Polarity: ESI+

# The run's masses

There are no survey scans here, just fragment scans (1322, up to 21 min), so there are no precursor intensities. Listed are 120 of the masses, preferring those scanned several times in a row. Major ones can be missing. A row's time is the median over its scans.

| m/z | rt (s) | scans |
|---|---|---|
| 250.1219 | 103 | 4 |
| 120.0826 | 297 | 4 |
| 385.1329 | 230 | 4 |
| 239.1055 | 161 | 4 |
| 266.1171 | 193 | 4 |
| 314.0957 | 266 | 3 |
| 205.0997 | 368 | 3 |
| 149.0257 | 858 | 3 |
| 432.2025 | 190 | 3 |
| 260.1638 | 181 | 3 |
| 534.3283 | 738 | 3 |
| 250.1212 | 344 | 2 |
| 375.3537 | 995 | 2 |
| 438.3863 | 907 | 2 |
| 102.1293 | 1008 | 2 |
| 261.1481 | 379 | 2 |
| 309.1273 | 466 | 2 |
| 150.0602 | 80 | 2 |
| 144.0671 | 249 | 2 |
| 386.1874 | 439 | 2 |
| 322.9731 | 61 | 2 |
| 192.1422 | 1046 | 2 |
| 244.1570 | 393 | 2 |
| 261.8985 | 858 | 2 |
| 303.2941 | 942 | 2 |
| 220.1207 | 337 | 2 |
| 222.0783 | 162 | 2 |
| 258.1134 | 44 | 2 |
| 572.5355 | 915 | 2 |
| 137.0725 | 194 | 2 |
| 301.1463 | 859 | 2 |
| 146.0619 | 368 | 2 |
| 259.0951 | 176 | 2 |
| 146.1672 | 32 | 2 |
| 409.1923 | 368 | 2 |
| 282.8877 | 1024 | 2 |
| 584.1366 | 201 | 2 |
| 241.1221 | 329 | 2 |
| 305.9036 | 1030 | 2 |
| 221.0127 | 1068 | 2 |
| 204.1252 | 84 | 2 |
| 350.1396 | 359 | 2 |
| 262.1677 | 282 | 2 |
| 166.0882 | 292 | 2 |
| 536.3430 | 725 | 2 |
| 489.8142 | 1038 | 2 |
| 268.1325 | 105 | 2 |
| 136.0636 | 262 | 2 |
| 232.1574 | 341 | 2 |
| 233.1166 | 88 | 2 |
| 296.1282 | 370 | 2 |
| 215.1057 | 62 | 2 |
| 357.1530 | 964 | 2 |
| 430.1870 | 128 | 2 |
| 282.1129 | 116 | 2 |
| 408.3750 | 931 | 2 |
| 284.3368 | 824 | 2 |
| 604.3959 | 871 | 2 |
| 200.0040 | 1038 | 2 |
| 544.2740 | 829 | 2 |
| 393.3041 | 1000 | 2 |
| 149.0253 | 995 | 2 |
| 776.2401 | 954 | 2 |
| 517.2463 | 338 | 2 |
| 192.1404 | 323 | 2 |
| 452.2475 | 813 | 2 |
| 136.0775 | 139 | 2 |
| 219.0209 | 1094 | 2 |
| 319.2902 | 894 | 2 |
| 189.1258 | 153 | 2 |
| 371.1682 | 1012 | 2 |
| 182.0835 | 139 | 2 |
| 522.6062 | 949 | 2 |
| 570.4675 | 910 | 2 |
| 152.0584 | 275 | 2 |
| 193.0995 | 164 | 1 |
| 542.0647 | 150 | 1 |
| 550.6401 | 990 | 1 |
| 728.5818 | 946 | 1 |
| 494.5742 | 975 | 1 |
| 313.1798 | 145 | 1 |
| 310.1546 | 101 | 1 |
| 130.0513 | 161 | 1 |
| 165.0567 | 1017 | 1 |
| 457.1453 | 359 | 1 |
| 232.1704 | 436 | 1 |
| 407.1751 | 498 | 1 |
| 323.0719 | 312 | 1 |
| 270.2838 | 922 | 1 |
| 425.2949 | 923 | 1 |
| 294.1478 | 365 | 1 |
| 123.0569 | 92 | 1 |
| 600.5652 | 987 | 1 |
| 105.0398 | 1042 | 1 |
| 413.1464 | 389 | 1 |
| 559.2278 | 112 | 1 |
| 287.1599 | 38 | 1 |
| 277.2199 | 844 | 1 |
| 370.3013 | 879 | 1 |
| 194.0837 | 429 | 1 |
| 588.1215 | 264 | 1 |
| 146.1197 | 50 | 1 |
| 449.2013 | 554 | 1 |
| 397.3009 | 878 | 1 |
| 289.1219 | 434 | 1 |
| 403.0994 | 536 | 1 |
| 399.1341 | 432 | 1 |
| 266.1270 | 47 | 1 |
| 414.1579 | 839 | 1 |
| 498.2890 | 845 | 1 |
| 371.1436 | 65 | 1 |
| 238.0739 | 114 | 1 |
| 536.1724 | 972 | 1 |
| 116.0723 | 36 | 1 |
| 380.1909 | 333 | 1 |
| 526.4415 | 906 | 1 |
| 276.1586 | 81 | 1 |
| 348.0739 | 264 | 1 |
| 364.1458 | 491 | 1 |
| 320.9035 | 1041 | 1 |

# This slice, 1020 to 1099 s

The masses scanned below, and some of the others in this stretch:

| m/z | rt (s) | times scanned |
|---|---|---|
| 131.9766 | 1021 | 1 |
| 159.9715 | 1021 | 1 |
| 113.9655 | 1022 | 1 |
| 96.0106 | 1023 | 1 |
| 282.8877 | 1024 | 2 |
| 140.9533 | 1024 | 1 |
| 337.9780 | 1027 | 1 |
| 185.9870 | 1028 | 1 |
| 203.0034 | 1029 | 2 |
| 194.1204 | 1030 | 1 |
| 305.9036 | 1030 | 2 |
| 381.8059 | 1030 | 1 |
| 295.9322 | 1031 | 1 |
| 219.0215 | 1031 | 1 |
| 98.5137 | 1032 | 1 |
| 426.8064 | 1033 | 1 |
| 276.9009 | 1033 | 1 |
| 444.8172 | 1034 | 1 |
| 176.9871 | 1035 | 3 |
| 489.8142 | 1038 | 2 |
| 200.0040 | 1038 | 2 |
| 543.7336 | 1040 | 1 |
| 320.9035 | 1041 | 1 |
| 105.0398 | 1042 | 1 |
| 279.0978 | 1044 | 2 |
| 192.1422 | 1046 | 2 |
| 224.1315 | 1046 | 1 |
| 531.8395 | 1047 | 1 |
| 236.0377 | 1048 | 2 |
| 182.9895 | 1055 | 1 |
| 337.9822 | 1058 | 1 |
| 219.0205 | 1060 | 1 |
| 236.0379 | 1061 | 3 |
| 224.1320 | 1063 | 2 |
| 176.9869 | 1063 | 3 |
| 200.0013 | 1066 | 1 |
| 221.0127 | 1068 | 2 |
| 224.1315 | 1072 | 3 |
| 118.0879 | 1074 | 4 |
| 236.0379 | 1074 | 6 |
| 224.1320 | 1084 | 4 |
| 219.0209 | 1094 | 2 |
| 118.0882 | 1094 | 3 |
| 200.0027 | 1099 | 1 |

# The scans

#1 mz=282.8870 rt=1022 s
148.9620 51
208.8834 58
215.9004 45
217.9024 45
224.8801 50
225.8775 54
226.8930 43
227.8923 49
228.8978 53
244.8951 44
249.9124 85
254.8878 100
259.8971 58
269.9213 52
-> Mass differences fit CO to 254.8878, C2H2O3 to 208.8834.

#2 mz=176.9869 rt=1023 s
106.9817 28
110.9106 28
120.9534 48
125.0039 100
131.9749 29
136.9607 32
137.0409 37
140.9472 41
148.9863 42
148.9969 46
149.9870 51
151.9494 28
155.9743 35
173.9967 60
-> Unknown.

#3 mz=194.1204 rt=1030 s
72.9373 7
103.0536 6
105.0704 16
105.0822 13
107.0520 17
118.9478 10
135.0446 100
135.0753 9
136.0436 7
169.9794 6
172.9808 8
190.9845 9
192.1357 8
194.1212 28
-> Ion formula C11H16NO2+; adduct and structure open. (p = 0.95).
Peaks: 103.0536 = C8H7+ loss of C3H9NO2; 105.0704 = C8H9+ loss of C3H7NO2; 135.0446 = C8H7O2+ loss of C3H9N

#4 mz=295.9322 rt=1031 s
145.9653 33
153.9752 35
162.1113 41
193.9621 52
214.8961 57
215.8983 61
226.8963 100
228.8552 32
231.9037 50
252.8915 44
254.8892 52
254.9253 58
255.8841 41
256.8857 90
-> No confident match or formula.

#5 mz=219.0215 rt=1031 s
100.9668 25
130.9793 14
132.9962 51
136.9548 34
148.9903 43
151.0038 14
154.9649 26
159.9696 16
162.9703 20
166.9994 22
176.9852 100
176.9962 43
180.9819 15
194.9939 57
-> Likely iron adduct ion: FeC6H13NO4+. (p = 0.88)

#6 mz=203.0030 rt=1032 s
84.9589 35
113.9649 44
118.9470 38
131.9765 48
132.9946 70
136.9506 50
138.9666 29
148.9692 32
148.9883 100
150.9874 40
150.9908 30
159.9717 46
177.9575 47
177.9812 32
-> Mass differences fit 3 H2O to 148.9692.

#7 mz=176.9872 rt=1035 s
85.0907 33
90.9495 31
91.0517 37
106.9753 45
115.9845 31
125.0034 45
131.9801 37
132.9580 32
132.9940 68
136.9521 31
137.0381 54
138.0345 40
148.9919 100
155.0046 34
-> Mass differences fit CO to 148.9919.

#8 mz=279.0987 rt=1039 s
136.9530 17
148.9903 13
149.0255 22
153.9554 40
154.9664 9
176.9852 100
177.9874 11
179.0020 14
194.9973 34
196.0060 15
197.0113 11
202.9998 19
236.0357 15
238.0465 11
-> Likely metal adduct ion. (p = 0.58)

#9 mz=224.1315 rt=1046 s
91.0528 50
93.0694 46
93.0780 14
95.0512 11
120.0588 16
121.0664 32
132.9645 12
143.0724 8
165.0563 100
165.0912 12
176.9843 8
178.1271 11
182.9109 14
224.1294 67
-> Best ion formula, uncertain: C12H18NO3+. (p = 0.83).
Peaks: 91.0528 = C7H7+; 93.0694 = C7H9+; 121.0664 = C8H9O+; 165.0563 = C9H9O3+ loss of C3H9N; 165.0912 = C10H13O2+ loss of C2H5NO; 224.1294 = precursor

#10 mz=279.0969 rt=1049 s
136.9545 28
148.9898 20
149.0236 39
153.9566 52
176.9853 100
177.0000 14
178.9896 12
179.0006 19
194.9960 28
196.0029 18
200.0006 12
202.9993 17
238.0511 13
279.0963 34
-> Likely metal adduct ion. (p = 0.58)

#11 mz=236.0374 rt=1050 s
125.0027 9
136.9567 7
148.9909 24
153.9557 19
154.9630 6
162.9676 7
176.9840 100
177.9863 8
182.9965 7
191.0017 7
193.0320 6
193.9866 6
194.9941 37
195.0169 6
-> Formula candidates: C8H12Cl2N3O+ 0.10.

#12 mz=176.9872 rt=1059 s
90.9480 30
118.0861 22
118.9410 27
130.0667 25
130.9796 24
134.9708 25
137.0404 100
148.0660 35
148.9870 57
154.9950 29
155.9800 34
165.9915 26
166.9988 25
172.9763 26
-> Mass differences fit CH2O2 to 130.9796.

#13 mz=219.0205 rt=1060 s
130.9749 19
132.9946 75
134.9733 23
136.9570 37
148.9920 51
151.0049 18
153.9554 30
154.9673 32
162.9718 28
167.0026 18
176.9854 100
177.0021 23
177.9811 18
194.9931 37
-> Likely iron adduct ion: FeC6H13NO4+. (p = 0.88)

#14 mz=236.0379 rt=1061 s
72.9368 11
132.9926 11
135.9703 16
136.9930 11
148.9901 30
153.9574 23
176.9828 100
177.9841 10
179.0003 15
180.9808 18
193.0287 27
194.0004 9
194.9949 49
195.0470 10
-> Mass differences fit HNCO to 193.0287.

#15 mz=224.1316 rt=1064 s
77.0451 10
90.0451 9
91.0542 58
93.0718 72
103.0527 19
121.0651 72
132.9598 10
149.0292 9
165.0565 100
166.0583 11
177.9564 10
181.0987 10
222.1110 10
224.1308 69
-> Ion formula C12H18NO3+; adduct and structure open. (p = 1.00).
Peaks: 91.0542 = C7H7+; 93.0718 = C7H9+; 103.0527 = C8H7+; 121.0651 = C8H9O+; 165.0565 = C9H9O3+ loss of C3H9N; 224.1308 = precursor

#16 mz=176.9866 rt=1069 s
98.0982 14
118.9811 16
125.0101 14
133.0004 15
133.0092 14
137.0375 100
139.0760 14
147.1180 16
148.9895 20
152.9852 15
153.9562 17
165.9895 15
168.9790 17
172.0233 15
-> Mass differences fit CO to 148.9895.

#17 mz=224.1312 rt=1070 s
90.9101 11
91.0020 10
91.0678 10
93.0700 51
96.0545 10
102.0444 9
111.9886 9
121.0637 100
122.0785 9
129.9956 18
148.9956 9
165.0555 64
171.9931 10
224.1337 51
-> Formula candidates: C12H18NO3+ 0.31. Mass differences fit C3H9N to 165.0555.

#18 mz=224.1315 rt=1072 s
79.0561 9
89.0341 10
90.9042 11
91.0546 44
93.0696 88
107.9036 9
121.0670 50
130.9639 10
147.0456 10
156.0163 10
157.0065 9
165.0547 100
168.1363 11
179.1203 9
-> Ion formula C12H18NO3+; adduct and structure open. A better scan would help confirm this. (p = 0.96).
Peaks: 79.0561 = C6H7+; 91.0546 = C7H7+; 93.0696 = C7H9+; 147.0456 = C9H7O2+; 165.0547 = C9H9O3+ loss of C3H9N

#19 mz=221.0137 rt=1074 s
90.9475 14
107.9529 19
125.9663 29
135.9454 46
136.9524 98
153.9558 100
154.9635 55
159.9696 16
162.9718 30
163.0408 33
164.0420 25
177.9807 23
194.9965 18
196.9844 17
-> Formula candidates: C7H9O6S+ 0.26.

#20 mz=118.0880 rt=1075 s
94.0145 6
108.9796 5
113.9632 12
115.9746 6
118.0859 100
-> Best ion formula, uncertain: C5H12NO2+.

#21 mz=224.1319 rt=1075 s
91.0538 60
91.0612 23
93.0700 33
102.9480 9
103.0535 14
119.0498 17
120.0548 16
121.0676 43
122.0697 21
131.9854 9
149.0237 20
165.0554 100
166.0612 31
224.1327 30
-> Best ion formula, uncertain: C12H18NO3+. (p = 0.69).
Peaks: 91.0538 = C7H7+; 93.0700 = C7H9+; 103.0535 = C8H7+; 119.0498 = C8H7O+; 165.0554 = C9H9O3+ loss of C3H9N

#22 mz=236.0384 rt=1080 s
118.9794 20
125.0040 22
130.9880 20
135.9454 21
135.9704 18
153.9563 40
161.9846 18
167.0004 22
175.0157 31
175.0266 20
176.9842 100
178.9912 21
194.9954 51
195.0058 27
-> No annotation.

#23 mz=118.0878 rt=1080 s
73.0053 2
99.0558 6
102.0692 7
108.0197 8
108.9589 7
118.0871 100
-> Best ion formula, uncertain: C5H12NO2+.

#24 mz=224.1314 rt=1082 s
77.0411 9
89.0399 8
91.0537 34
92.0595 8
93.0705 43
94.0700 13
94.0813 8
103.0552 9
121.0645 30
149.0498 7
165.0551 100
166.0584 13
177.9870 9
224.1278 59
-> Ion formula C12H18NO3+; adduct and structure open. A better scan would help confirm this. (p = 0.94).
Peaks: 89.0399 = C7H5+; 91.0537 = C7H7+; 93.0705 = C7H9+; 103.0552 = C8H7+; 121.0645 = C8H9O+; 165.0551 = C9H9O3+ loss of C3H9N; 224.1278 = precursor

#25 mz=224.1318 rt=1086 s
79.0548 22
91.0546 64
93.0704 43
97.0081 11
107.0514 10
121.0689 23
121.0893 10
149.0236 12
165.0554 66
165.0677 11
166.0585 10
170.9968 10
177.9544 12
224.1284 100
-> Best ion formula, uncertain: C12H18NO3+.

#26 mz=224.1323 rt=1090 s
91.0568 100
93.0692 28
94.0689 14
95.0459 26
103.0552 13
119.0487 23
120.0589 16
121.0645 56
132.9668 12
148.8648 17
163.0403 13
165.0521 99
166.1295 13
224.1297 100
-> Ion formula C12H18NO3+; adduct and structure open. A better scan would help confirm this. Much of the strong signal is not assigned to this ion.

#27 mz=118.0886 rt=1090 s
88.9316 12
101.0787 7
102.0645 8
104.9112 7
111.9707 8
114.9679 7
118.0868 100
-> Best ion formula, uncertain: C5H12NO2+. A better scan would help confirm this.

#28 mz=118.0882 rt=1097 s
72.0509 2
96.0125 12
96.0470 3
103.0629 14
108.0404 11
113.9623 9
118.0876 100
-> Best ion formula, uncertain: C5H12NO2+.

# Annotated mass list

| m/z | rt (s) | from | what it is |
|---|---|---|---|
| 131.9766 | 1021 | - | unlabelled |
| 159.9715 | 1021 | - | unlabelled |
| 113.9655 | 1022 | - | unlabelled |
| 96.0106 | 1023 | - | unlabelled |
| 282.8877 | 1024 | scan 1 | unlabelled |
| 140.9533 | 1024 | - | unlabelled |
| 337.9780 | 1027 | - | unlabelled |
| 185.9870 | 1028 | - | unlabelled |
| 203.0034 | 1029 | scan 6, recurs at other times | unlabelled (perhaps background, or a peak's tail) |
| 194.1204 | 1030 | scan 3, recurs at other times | C11H16NO2+ (perhaps background, or a peak's tail) |
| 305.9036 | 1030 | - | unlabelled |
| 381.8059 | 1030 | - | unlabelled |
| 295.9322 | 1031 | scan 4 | unlabelled |
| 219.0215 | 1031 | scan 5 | probably an iron adduct ion |
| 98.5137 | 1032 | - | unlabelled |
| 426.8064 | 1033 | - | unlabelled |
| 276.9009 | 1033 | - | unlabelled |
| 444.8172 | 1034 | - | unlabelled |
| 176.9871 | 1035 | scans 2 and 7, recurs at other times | unlabelled (perhaps background, or a peak's tail) |
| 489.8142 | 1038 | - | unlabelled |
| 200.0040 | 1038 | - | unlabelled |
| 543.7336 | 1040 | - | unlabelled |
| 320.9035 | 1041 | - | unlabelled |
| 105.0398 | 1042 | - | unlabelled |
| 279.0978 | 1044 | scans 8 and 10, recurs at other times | probably a metal adduct ion (perhaps background, or a peak's tail) |
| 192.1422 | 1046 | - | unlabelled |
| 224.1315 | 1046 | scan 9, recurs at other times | tentatively C12H18NO3+ (perhaps background, or a peak's tail) |
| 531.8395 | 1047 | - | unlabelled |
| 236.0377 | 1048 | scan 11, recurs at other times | unlabelled (perhaps background, or a peak's tail) |
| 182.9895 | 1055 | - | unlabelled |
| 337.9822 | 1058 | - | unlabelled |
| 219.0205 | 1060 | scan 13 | probably an iron adduct ion |
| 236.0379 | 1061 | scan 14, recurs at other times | unlabelled (perhaps background, or a peak's tail) |
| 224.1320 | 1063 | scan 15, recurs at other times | C12H18NO3+ (perhaps background, or a peak's tail) |
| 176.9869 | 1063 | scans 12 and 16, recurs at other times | unlabelled (perhaps background, or a peak's tail) |
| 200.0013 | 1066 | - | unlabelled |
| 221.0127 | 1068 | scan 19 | unlabelled |
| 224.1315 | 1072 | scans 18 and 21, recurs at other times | probably C12H18NO3+ (perhaps background, or a peak's tail) |
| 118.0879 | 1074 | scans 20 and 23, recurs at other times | tentatively C5H12NO2+ (perhaps background, or a peak's tail) |
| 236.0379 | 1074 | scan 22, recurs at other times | unlabelled (perhaps background, or a peak's tail) |
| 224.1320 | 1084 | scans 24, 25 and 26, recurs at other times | probably C12H18NO3+ (perhaps background, or a peak's tail) |
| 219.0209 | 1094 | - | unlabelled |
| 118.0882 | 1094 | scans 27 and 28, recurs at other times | tentatively C5H12NO2+ (perhaps background, or a peak's tail) |
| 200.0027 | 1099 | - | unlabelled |